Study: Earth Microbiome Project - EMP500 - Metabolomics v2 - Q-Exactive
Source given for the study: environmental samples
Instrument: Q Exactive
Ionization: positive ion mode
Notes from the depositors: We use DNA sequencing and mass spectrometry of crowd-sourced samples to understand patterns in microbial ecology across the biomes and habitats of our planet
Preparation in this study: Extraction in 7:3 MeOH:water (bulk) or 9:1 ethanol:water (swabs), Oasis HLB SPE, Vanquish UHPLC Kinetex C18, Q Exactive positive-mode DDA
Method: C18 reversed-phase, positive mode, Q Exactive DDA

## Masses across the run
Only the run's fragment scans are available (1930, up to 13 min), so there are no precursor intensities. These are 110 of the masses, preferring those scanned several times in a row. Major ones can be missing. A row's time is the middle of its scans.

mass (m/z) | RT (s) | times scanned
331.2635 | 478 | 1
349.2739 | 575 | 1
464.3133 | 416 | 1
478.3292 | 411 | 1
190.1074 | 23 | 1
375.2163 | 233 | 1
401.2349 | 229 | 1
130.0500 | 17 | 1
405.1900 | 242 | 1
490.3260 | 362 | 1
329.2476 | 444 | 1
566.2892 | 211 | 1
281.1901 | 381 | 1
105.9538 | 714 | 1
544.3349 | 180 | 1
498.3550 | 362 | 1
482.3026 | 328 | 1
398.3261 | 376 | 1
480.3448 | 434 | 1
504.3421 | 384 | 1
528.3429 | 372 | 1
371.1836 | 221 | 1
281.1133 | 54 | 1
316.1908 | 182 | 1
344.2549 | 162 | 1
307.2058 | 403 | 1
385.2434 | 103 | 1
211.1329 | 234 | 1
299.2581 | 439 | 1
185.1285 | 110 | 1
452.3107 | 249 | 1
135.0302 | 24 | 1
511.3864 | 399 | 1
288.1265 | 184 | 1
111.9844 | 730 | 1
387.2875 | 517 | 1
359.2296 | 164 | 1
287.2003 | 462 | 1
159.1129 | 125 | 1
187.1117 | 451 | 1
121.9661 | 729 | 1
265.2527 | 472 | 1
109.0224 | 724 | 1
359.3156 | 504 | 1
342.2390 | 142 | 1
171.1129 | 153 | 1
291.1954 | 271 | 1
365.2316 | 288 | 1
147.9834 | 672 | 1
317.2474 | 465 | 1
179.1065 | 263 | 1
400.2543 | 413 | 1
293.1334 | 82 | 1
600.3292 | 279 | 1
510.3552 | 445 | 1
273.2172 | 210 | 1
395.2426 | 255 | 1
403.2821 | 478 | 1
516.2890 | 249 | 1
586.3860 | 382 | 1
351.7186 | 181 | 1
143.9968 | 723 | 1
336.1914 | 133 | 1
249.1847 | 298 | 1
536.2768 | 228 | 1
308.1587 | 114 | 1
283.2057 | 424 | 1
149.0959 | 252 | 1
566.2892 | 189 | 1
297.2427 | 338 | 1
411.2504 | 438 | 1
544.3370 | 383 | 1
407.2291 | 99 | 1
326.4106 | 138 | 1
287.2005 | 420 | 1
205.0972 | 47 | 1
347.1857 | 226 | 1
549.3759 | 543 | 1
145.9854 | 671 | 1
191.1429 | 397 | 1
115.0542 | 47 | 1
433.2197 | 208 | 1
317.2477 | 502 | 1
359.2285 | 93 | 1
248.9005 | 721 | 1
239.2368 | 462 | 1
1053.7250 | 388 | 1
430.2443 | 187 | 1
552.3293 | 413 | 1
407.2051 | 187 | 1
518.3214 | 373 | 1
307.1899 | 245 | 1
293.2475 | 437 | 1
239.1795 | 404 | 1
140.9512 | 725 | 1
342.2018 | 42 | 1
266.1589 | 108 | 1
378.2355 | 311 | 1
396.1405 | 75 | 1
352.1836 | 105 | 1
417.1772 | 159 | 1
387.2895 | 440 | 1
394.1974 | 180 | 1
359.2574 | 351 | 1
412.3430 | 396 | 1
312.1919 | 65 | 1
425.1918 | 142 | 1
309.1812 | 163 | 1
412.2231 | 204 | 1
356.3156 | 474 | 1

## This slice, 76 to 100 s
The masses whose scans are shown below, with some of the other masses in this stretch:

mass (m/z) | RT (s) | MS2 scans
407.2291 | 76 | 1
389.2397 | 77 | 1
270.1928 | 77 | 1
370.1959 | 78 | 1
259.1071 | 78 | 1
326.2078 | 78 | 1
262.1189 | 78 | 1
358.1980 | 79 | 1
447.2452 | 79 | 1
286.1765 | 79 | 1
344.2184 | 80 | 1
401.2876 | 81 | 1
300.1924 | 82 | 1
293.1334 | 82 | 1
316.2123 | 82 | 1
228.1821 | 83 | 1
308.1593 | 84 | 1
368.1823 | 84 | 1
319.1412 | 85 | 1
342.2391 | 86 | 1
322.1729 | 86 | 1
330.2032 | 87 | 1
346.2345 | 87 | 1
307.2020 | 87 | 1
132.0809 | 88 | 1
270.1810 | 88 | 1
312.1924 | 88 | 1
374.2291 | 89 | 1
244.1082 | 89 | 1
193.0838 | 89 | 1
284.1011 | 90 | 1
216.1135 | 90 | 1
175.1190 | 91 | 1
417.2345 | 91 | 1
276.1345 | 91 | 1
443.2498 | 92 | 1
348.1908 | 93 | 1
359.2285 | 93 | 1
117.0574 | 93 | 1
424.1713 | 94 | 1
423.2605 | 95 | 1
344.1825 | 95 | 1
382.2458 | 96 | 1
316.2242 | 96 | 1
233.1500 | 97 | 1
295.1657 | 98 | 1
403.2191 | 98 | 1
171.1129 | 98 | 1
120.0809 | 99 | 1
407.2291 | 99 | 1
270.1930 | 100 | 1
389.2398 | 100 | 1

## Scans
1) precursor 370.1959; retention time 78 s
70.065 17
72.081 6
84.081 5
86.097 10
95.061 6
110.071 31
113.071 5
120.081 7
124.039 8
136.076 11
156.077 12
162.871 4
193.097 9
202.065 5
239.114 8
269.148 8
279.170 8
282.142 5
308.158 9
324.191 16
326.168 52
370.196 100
Neutral losses: CH2O2 to 324.191. By mass alone: 156.077 C6H10N3O2+, 136.076 C8H10NO+, 124.039 C6H6NO2+, 120.081 C8H10N+, 113.071 C5H9N2O+, 110.071 C5H8N3+, 95.061 C5H7N2+, 86.097 C5H12N+, 84.081 C5H10N+, 72.081 C4H10N+, 70.065 C4H8N+.

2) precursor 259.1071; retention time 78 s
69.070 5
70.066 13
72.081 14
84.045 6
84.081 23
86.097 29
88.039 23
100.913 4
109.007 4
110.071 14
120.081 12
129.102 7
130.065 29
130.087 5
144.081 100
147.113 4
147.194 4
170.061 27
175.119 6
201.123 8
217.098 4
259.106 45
The ion is C14H15N2O3+.
Annotated peaks:
- 69.070 C5H9+
- 70.066 C4H8N+
- 72.081 C4H10N+
- 84.045 C4H6NO+
- 84.081 C5H10N+
- 88.039 C3H6NO2+
- 120.081 C8H10N+
- 130.065 C9H8N+
- 144.081 C10H10N+
- 170.061 C11H8NO+
- 217.098 C12H13N2O2+
- 259.106 C14H15N2O3+ precursor

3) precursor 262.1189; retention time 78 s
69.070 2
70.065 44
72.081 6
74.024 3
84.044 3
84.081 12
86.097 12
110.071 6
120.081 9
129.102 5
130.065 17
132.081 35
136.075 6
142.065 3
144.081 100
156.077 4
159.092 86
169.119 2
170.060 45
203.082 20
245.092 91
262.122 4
Level 3: C13H15N3O3 | [M+H]+ | Trp-gly or isomer | NC(Cc1c[nH]c2ccccc12)C(=O)NCC(=O)O.
Annotated peaks:
- 74.024 C2H4NO2+
- 130.065 C9H8N+
- 132.081 C9H10N+
- 142.065 C10H8N+
- 144.081 C10H10N+
- 159.092 C10H11N2+
- 170.060 C11H8NO+
- 203.082 C11H11N2O2+
- 245.092 C13H13N2O3+

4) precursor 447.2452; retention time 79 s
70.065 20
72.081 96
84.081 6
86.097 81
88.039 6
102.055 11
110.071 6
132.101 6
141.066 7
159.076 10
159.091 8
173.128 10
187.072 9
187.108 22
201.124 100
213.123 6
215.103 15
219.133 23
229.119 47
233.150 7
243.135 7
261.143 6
Likely formula C19H34N4O8 ([M+H]+, ion C19H35N4O8+).
Annotated peaks:
- 70.065 C4H8N+
- 72.081 C4H10N+
- 84.081 C5H10N+
- 86.097 C5H12N+
- 88.039 C3H6NO2+
- 102.055 C4H8NO2+
- 110.071 C5H8N3+
- 132.101 C6H14NO2+
- 141.066 C6H9N2O2+
- 159.076 C6H11N2O3+
- 159.091 C10H11N2+
- 173.128 C8H17N2O2+
- 187.072 C7H11N2O4+
- 187.108 C8H15N2O3+
- 201.124 C9H17N2O3+
- 213.123 C10H17N2O3+
- 215.103 C9H15N2O4+
- 219.133 C9H19N2O4+
- 229.119 C10H17N2O4+
- 233.150 C10H21N2O4+
- 243.135 C11H19N2O4+
Candidates for C19H34N4O8 [M+H]+, with the chance of each:
- CCC(C)C(NC(=O)C(CCC(=O)O)NC(=O)C(N)C(C)C)C(=O)NC(CO)C(=O)O (in silico): 0.16
- not listed: 0.84

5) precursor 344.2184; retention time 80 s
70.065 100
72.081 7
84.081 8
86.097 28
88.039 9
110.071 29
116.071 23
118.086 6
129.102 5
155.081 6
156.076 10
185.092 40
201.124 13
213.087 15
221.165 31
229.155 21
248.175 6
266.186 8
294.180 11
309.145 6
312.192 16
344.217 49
Likely formula C16H29N3O5 ([M+H]+, ion C16H30N3O5+).
Annotated peaks:
- 70.065 C4H8N+
- 72.081 C4H10N+
- 84.081 C5H10N+
- 86.097 C5H12N+
- 88.039 C3H6NO2+
- 110.071 C5H8N3+
- 116.071 C5H10NO2+
- 118.086 C5H12NO2+
- 129.102 C6H13N2O+
- 155.081 C7H11N2O2+
- 156.076 C6H10N3O2+
- 185.092 C8H13N2O3+
- 201.124 C9H17N2O3+
- 213.087 C9H13N2O4+
- 221.165 C13H21N2O+
- 229.155 C11H21N2O3+
- 248.175 C14H22N3O+
- 266.186 C14H24N3O2+
- 294.180 C15H24N3O3+
- 312.192 C15H26N3O4+
- 344.217 C16H30N3O5+ precursor

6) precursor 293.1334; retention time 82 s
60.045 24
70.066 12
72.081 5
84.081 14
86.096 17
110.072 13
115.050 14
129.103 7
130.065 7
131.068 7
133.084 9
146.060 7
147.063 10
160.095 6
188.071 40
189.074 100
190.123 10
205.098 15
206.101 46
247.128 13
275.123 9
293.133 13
Tentatively NC(CO)C(=O)NC(Cc1c[nH]c2ccccc12)C(=O)O or a related isomer (C14H17N3O4, [M+H]+). What was isolated is the M+1 isotope of that ion.

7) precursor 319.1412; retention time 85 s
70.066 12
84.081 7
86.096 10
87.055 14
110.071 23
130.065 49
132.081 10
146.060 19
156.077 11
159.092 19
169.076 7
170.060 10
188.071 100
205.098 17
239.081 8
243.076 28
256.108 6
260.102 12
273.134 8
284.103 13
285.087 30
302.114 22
[M+H]+ of C15H18N4O4; probably Asn-Trp, NC(=O)CC(N)C(=O)NC(Cc1c[nH]c2ccccc12)C(=O)O or a near isomer.
Annotated peaks:
- 70.066 C4H8N+
- 84.081 C5H10N+
- 86.096 C5H12N+
- 87.055 C3H7N2O+
- 110.071 C5H8N3+
- 130.065 C9H8N+
- 132.081 C9H10N+
- 146.060 C9H8NO+
- 156.077 C6H10N3O2+
- 159.092 C10H11N2+
- 169.076 C11H9N2+
- 170.060 C11H8NO+
- 188.071 C11H10NO2+
- 205.098 C11H13N2O2+
- 239.081 C14H11N2O2+
- 243.076 C13H11N2O3+
- 256.108 C14H14N3O2+
- 260.102 C13H14N3O3+
- 273.134 C14H17N4O2+
- 284.103 C15H14N3O3+
- 302.114 C15H16N3O4+

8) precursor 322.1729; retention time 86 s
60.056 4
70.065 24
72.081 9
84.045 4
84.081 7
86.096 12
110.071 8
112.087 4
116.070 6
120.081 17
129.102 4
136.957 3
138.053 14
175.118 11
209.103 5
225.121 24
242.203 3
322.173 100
Likely formula C14H25N3O4 ([M+Na]+, ion C14H25N3NaO4+).
Annotated peaks:
- 70.065 C4H8N+
- 72.081 C4H10N+
- 84.045 C4H6NO+
- 84.081 C5H10N+
- 86.096 C5H12N+
- 110.071 C5H8N3+
- 112.087 C5H10N3+
- 116.070 C5H10NO2+
- 120.081 C8H10N+
- 129.102 C6H13N2O+
- 138.053 C5H9NNaO2+
- 225.121 C9H18N2NaO3+
- 322.173 C14H25N3NaO4+ precursor
Candidates for C14H25N3O4 [M+Na]+, with the chance of each:
- Leu-Ala-Pro, CC(C)CC(N)C(=O)NC(C)C(=O)N1CCCC1C(=O)O: 0.16
- Ile-Ala-Pro, CCC(C)C(N)C(=O)NC(C)C(=O)N1CCCC1C(=O)O: 0.15
- not listed: 0.69

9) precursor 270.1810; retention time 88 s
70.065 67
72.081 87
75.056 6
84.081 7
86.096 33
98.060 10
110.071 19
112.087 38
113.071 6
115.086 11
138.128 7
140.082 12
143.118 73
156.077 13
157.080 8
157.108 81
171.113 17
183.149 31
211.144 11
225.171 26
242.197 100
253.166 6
By mass alone: 171.113 C8H15N2O2+, 156.077 C6H10N3O2+, 143.118 C7H15N2O+, 140.082 C6H10N3O+, 138.128 C9H16N+, 115.086 C5H11N2O+, 113.071 C5H9N2O+, 112.087 C5H10N3+, 110.071 C5H8N3+, 98.060 C5H8NO+, 86.096 C5H12N+, 84.081 C5H10N+, 75.056 C2H7N2O+, 72.081 C4H10N+, 70.065 C4H8N+.

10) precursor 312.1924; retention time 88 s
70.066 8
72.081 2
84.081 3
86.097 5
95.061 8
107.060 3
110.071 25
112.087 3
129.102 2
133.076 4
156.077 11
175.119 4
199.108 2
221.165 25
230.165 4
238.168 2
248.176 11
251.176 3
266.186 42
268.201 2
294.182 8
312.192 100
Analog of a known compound (CCCCCCCCC(=O)NC(Cc1c[nH]cn1)C(=O)O); mass difference +15.9949, +O. (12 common, 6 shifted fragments) Likely C15H25N3O4, observed as [M+H]+. The scaffold is a hypothesis.
Annotated peaks:
- 70.066 C4H8N+
- 72.081 C4H10N+
- 84.081 C5H10N+
- 86.097 C5H12N+
- 95.061 C5H7N2+
- 110.071 C5H8N3+
- 112.087 C5H10N3+
- 129.102 C6H13N2O+
- 156.077 C6H10N3O2+
- 248.176 C14H22N3O+
- 251.176 C14H23N2O2+
- 266.186 C14H24N3O2+
- 268.201 C14H26N3O2+
- 312.192 C15H26N3O4+ precursor

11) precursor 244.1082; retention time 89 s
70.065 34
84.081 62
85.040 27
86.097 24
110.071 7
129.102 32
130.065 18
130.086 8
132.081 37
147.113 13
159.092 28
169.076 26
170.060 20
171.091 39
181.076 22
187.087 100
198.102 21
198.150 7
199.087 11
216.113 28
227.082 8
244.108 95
Tentatively Glycyl-tryptophan, NCC(=O)NC(Cc1c[nH]c2ccccc12)C(=O)O or a related isomer (C13H15N3O3, [M+H-H2O]+).
Annotated peaks:
- 70.065 C4H8N+
- 84.081 C5H10N+
- 85.040 C3H5N2O+
- 110.071 C5H8N3+
- 130.065 C9H8N+
- 132.081 C9H10N+
- 159.092 C10H11N2+
- 169.076 C11H9N2+
- 170.060 C11H8NO+
- 171.091 C11H11N2+
- 181.076 C12H9N2+
- 187.087 C11H11N2O+
- 198.102 C12H12N3+
- 199.087 C12H11N2O+
- 216.113 C12H14N3O+
- 227.082 C13H11N2O2+
- 244.108 C13H14N3O2+ precursor

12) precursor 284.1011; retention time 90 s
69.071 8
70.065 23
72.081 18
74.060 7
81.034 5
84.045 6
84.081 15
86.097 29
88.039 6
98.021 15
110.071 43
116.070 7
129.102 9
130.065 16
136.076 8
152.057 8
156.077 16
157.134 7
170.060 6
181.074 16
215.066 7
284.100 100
By mass alone: 156.077 C6H10N3O2+, 136.076 C8H10NO+, 130.065 C9H8N+, 129.102 C6H13N2O+, 116.070 C5H10NO2+, 110.071 C5H8N3+, 88.039 C3H6NO2+, 86.097 C5H12N+, 84.081 C5H10N+, 84.045 C4H6NO+, 81.034 C5H5O+, 74.060 C3H8NO+, 72.081 C4H10N+, 70.065 C4H8N+.

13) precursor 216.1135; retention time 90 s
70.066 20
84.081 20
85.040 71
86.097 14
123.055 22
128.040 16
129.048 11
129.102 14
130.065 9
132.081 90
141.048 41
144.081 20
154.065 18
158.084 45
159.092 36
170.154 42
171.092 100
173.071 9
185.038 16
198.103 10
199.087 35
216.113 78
Ion formula probably C12H14N3O+.
Annotated peaks:
- 70.066 C4H8N+
- 84.081 C5H10N+
- 85.040 C3H5N2O+
- 123.055 C6H7N2O+
- 130.065 C9H8N+
- 132.081 C9H10N+
- 144.081 C10H10N+
- 154.065 C11H8N+
- 158.084 C10H10N2+•
- 159.092 C10H11N2+
- 171.092 C11H11N2+
- 173.071 C10H9N2O+
- 198.103 C12H12N3+
- 199.087 C12H11N2O+
- 216.113 C12H14N3O+ precursor

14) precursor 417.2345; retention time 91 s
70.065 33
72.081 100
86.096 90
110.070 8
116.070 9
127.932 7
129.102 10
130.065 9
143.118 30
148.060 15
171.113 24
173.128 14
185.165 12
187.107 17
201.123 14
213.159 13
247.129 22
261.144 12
Likely formula C18H32N4O7 ([M+H]+, ion C18H33N4O7+).
Annotated peaks:
- 70.065 C4H8N+
- 72.081 C4H10N+
- 86.096 C5H12N+
- 110.070 C5H8N3+
- 116.070 C5H10NO2+
- 129.102 C6H13N2O+
- 130.065 C9H8N+
- 143.118 C7H15N2O+
- 148.060 C5H10NO4+
- 171.113 C8H15N2O2+
- 173.128 C8H17N2O2+
- 185.165 C10H21N2O+
- 187.107 C8H15N2O3+
- 201.123 C9H17N2O3+
- 213.159 C11H21N2O2+
- 247.129 C10H19N2O5+
- 261.144 C11H21N2O5+

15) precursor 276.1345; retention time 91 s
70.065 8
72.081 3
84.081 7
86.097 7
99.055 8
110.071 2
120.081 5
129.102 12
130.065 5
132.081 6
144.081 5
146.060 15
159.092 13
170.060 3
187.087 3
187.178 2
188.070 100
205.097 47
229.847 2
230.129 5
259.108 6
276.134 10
The ion is C14H18N3O3+. Possibly formed in the source.
Annotated peaks:
- 70.065 C4H8N+
- 84.081 C5H10N+
- 86.097 C5H12N+
- 99.055 C4H7N2O+
- 120.081 C8H10N+
- 129.102 C6H13N2O+
- 130.065 C9H8N+
- 132.081 C9H10N+
- 144.081 C10H10N+
- 146.060 C9H8NO+
- 159.092 C10H11N2+
- 188.070 C11H10NO2+
- 205.097 C11H13N2O2+
- 230.129 C13H16N3O+
- 259.108 C14H15N2O3+
- 276.134 C14H18N3O3+ precursor

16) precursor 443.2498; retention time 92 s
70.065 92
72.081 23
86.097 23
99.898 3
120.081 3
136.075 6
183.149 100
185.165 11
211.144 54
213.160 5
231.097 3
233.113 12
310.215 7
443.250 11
Likely formula C20H34N4O7 ([M+H]+, ion C20H35N4O7+).
Annotated peaks:
- 70.065 C4H8N+
- 72.081 C4H10N+
- 86.097 C5H12N+
- 136.075 C8H10NO+
- 183.149 C10H19N2O+
- 185.165 C10H21N2O+
- 211.144 C11H19N2O2+
- 213.160 C11H21N2O2+
- 233.113 C9H17N2O5+
- 443.250 C20H35N4O7+ precursor

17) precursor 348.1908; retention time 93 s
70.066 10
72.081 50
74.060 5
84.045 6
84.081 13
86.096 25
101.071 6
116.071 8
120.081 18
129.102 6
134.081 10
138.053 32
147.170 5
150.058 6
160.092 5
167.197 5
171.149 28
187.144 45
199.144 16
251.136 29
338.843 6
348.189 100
By mass alone: 171.149 C9H19N2O+, 134.081 C5H12NO3+, 129.102 C6H13N2O+, 120.081 C8H10N+, 116.071 C5H10NO2+, 101.071 C4H9N2O+, 86.096 C5H12N+, 84.081 C5H10N+, 84.045 C4H6NO+, 74.060 C3H8NO+, 72.081 C4H10N+, 70.066 C4H8N+.

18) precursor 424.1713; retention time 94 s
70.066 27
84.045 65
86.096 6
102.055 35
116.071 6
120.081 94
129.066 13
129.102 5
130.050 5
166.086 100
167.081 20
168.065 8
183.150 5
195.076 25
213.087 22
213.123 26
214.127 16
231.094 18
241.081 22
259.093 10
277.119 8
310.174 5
Tentatively Glu-Glu-Phe, NC(CCC(=O)O)C(=O)NC(CCC(=O)O)C(=O)NC(Cc1ccccc1)C(=O)O or a related isomer (C19H25N3O8, [M+H]+).
Annotated peaks:
- 70.066 C4H8N+
- 84.045 C4H6NO+
- 86.096 C5H12N+
- 102.055 C4H8NO2+
- 116.071 C5H10NO2+
- 120.081 C8H10N+
- 129.066 C5H9N2O2+
- 129.102 C6H13N2O+
- 130.050 C5H8NO3+
- 166.086 C9H12NO2+
- 167.081 C8H11N2O2+
- 168.065 C8H10NO3+
- 183.150 C10H19N2O+
- 195.076 C9H11N2O3+
- 213.087 C9H13N2O4+
- 213.123 C10H17N2O3+
- 241.081 C10H13N2O5+
- 259.093 C10H15N2O6+
- 277.119 C14H17N2O4+

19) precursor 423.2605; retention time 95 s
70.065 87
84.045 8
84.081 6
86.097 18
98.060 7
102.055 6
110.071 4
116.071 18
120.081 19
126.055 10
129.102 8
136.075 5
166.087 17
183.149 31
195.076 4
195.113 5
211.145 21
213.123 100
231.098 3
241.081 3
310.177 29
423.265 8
Likely formula C21H34N4O5 ([M+H]+, ion C21H35N4O5+).
Annotated peaks:
- 70.065 C4H8N+
- 84.045 C4H6NO+
- 84.081 C5H10N+
- 86.097 C5H12N+
- 98.060 C5H8NO+
- 102.055 C4H8NO2+
- 110.071 C5H8N3+
- 116.071 C5H10NO2+
- 120.081 C8H10N+
- 126.055 C6H8NO2+
- 129.102 C6H13N2O+
- 136.075 C8H10NO+
- 166.087 C9H12NO2+
- 183.149 C10H19N2O+
- 195.076 C9H11N2O3+
- 195.113 C10H15N2O2+
- 211.145 C11H19N2O2+
- 213.123 C10H17N2O3+
- 310.177 C15H24N3O4+
Candidates for C21H34N4O5 [M+H]+, with the chance of each:
- CC(C)CC(N)C(=O)N1CCCC1C(=O)N1CCCC1C(=O)N1CCCC1C(=O)O (in silico): 0.12
- CCC(C)C(N)C(=O)N1CCCC1C(=O)N1CCCC1C(=O)N1CCCC1C(=O)O (in silico): 0.09
- not listed: 0.79

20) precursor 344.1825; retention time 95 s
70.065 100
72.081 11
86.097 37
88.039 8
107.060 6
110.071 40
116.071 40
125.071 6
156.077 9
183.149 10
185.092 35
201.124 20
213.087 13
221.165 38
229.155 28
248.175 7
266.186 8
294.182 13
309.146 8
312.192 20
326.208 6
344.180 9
By mass alone: 156.077 C6H10N3O2+, 125.071 C6H9N2O+, 116.071 C5H10NO2+, 110.071 C5H8N3+, 107.060 C6H7N2+, 88.039 C3H6NO2+, 86.097 C5H12N+, 72.081 C4H10N+, 70.065 C4H8N+. Tentative formulas, best first: C15H26N3O6+, score 0.48.

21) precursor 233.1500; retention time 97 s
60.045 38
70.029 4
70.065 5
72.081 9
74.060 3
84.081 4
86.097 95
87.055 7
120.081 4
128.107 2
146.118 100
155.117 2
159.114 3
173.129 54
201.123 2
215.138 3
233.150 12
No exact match. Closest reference: Ser-Ile, CCC(C)C(NC(=O)C(N)CO)C(=O)O ([M+H]+ 219.1339), shifted by +14.0157 (+CH2). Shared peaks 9, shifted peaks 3. Formula C10H20N2O4, [M+H]+. Most simply one more CH2 (methylated form or homolog), position undetermined. The link is tentative.
Annotated peaks:
- 60.045 C2H6NO+
- 70.065 C4H8N+
- 72.081 C4H10N+
- 74.060 C3H8NO+
- 84.081 C5H10N+
- 86.097 C5H12N+
- 87.055 C3H7N2O+
- 128.107 C7H14NO+
- 146.118 C7H16NO2+
- 155.117 C8H15N2O+
- 173.129 C8H17N2O2+
- 201.123 C9H17N2O3+
- 215.138 C10H19N2O3+
- 233.150 C10H21N2O4+ precursor

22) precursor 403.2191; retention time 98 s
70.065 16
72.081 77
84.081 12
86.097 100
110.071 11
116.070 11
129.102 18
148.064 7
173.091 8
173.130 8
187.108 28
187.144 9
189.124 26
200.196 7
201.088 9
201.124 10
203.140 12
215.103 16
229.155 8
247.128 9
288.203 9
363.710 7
Likely formula C17H30N4O7 ([M+H]+, ion C17H31N4O7+).
Annotated peaks:
- 70.065 C4H8N+
- 72.081 C4H10N+
- 84.081 C5H10N+
- 86.097 C5H12N+
- 110.071 C5H8N3+
- 116.070 C5H10NO2+
- 129.102 C6H13N2O+
- 187.108 C8H15N2O3+
- 187.144 C9H19N2O2+
- 189.124 C8H17N2O3+
- 201.088 C8H13N2O4+
- 201.124 C9H17N2O3+
- 215.103 C9H15N2O4+
- 229.155 C11H21N2O3+
- 247.128 C10H19N2O5+

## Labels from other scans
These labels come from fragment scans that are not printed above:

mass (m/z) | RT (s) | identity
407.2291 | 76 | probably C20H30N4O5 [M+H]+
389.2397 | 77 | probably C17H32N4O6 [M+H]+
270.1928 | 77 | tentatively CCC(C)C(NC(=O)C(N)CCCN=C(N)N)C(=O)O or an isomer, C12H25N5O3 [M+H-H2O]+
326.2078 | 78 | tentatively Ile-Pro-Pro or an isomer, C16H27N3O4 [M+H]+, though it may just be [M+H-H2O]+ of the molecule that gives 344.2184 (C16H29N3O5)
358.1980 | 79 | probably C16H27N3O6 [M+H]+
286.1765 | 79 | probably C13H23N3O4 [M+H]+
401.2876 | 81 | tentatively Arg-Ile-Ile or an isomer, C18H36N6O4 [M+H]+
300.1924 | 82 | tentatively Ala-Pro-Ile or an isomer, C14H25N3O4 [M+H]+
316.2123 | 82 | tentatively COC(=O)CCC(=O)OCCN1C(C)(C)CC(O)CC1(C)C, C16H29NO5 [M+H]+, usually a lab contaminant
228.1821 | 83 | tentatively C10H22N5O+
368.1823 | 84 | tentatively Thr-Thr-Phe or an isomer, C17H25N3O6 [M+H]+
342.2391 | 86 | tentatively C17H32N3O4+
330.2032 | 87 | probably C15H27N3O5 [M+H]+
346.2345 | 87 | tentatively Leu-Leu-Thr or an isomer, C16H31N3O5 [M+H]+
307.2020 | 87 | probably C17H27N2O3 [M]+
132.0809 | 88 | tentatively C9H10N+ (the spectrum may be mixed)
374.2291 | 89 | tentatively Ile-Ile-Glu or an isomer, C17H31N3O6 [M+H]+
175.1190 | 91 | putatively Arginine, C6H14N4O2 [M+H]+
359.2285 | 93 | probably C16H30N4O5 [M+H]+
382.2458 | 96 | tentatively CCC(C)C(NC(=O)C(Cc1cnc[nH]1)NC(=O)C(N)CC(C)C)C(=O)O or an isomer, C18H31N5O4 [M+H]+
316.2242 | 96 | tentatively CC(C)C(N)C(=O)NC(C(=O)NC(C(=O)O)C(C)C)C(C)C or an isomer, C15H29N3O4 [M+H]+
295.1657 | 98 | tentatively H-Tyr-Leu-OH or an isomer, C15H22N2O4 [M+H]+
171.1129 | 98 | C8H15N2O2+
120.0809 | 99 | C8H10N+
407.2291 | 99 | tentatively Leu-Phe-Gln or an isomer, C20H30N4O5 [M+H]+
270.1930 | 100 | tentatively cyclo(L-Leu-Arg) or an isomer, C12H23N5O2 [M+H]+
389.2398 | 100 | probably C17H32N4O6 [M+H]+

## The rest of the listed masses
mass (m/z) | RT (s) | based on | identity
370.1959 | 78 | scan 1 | unassigned
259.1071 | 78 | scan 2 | C14H15N2O3+
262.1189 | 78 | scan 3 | tentatively Trp-gly or an isomer, C13H15N3O3 [M+H]+
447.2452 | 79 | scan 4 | probably C19H34N4O8 [M+H]+
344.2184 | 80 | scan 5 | probably C16H29N3O5 [M+H]+
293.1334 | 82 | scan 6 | perhaps an isotope peak of C14H18N3O4+
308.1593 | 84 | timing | probably [M+Na]+ of the molecule that gives 286.1765 (C13H23N3O4)
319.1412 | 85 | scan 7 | likely Asn-Trp or an isomer, C15H18N4O4 [M+H]+
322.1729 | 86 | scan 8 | probably C14H25N3O4 [M+Na]+
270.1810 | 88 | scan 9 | unassigned
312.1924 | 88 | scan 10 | probably C15H25N3O4 [M+H]+
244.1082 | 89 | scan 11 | tentatively Glycyl-tryptophan or an isomer, C13H15N3O3 [M+H-H2O]+
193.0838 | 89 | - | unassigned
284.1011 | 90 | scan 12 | unassigned
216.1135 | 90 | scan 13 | tentatively C12H14N3O+
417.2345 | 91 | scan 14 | probably C18H32N4O7 [M+H]+
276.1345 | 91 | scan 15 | C14H18N3O3+
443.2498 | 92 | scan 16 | probably C20H34N4O7 [M+H]+
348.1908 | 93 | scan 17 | unassigned
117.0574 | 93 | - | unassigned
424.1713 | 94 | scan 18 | tentatively Glu-Glu-Phe or an isomer, C19H25N3O8 [M+H]+
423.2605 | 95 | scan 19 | probably C21H34N4O5 [M+H]+
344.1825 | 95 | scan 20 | unassigned
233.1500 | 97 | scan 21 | probably C10H20N2O4 [M+H]+
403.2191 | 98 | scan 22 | probably C17H30N4O7 [M+H]+

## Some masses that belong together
- At 79 s, 2 masses probably come from one molecule, C13H23N3O4: 286.1765 [M+H]+ and 308.1593 [M+Na]+.